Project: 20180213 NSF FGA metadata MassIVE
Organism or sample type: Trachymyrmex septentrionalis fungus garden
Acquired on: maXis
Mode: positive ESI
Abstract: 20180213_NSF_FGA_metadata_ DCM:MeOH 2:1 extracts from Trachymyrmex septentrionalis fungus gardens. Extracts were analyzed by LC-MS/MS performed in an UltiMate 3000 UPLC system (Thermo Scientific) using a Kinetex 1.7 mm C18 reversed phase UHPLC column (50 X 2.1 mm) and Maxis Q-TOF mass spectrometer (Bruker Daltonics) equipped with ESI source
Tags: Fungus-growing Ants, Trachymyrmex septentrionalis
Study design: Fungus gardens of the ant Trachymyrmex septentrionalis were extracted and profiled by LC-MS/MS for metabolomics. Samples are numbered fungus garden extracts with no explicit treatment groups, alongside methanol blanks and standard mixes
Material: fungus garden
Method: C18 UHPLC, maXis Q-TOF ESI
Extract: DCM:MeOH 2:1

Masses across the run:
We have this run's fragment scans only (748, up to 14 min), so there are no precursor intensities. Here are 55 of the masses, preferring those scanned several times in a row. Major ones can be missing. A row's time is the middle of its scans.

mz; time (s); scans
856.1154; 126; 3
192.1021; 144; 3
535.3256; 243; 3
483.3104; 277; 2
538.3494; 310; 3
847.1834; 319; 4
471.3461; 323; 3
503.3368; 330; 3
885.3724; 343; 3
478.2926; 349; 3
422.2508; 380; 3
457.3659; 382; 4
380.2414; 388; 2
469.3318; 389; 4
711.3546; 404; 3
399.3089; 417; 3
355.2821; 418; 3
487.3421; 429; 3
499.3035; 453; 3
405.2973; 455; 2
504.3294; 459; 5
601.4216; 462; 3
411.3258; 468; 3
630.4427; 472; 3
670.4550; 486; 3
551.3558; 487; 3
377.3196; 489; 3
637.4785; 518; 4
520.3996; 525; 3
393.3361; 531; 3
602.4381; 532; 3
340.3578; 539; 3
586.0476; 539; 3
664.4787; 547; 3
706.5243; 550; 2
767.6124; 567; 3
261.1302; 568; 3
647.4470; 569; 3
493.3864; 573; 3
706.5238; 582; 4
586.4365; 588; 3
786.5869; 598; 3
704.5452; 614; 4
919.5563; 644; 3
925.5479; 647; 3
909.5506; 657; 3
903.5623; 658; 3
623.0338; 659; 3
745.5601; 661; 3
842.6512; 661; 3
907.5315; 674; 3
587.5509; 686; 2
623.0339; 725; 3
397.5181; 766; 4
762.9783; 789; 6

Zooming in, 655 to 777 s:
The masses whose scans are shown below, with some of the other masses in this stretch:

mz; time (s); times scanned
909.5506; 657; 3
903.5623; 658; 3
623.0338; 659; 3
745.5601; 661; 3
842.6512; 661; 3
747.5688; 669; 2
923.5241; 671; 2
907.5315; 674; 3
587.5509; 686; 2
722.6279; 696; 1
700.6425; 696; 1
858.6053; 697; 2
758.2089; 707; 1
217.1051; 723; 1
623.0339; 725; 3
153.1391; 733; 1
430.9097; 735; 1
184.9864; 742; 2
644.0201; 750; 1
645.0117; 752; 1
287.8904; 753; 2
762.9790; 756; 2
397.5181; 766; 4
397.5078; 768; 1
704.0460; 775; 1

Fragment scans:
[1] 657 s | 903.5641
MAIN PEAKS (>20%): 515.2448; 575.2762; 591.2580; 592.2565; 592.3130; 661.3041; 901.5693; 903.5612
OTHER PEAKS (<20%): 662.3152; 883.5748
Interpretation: Tentative composition C55H75N4O7+. This spectrum alone may not be enough to confirm it.

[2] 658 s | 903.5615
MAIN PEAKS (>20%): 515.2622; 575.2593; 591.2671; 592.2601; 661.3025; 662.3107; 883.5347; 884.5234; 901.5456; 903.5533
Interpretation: Tentative composition C55H75N4O7+. This spectrum alone may not be enough to confirm it.

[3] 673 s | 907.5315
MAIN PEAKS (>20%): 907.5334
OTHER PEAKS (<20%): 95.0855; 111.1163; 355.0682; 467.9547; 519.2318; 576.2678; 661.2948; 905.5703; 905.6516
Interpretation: Small ions: 111.1163 C8H15+, 95.0855 C7H11+. No confident formula. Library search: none.

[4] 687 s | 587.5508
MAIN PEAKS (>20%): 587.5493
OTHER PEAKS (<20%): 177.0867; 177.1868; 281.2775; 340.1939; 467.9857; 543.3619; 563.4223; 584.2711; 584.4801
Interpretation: The ion is C36H72N2NaO2+. This ion alone may not settle the call.

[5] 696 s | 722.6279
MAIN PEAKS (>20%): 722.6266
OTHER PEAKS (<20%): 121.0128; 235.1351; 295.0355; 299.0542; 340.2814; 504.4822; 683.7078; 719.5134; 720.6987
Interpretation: The ion is C42H85NNaO6+. This ion alone may not settle the call.

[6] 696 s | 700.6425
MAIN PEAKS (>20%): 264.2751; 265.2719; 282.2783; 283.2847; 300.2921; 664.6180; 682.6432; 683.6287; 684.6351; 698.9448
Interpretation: Losses from the precursor: 2 H2O to 664.6180. Assigned product ions: 664.6180 C42H82NO4+, 282.2783 C18H36NO+. The ion is C42H86NO6+. Some main peaks are unassigned, so the spectrum may be mixed.

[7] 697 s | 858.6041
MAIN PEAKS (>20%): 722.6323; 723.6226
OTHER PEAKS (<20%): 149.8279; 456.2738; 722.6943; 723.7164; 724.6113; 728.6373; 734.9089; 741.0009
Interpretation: Tentatively the lipid PC 42:7;O (C50H86NO9P, [M+H-H2O]+). A better scan would help confirm this.

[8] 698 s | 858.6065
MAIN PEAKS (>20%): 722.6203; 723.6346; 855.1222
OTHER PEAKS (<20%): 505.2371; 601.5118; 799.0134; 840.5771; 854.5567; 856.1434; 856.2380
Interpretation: Tentative composition C50H85NO8P+. A better scan would help confirm this.

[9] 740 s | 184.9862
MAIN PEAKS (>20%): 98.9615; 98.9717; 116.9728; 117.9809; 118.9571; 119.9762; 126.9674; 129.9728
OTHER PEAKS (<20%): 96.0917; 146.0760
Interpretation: Reads as inorganic or metal-containing ion. A better scan would help confirm this.

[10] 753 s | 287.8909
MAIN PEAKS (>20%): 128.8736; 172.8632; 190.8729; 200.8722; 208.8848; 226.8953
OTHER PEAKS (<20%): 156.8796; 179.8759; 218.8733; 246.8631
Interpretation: Tentative composition C4H5Cl2KNO5S+. A better scan would help confirm this.

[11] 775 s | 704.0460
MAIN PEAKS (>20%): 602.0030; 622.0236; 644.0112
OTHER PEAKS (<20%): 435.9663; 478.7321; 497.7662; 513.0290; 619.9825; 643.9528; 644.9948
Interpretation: C19H22ClF3N3O20+ fits the precursor's mass; [M+H]+ of C19H21ClF3N3O20. Structure not assigned.

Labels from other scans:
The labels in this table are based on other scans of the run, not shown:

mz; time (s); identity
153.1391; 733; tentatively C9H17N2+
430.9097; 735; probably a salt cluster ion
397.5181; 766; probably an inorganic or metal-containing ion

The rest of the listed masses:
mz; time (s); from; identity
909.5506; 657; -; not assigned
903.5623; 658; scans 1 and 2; tentatively C55H75N4O7+
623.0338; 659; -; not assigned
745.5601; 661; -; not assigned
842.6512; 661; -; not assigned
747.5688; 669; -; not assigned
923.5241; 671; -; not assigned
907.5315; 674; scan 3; not assigned
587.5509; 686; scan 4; probably C36H72N2NaO2+
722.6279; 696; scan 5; probably C42H85NNaO6+
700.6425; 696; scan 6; probably C42H86NO6+ (the spectrum may be mixed)
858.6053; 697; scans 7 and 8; tentatively PC 42:7;O, C50H86NO9P [M+H-H2O]+
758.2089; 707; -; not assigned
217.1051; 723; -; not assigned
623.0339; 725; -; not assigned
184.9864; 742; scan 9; probably an inorganic or metal-containing ion
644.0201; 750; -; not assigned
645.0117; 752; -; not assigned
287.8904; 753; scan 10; tentatively C4H5Cl2KNO5S+
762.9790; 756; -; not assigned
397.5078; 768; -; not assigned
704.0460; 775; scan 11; probably C19H21ClF3N3O20 [M+H]+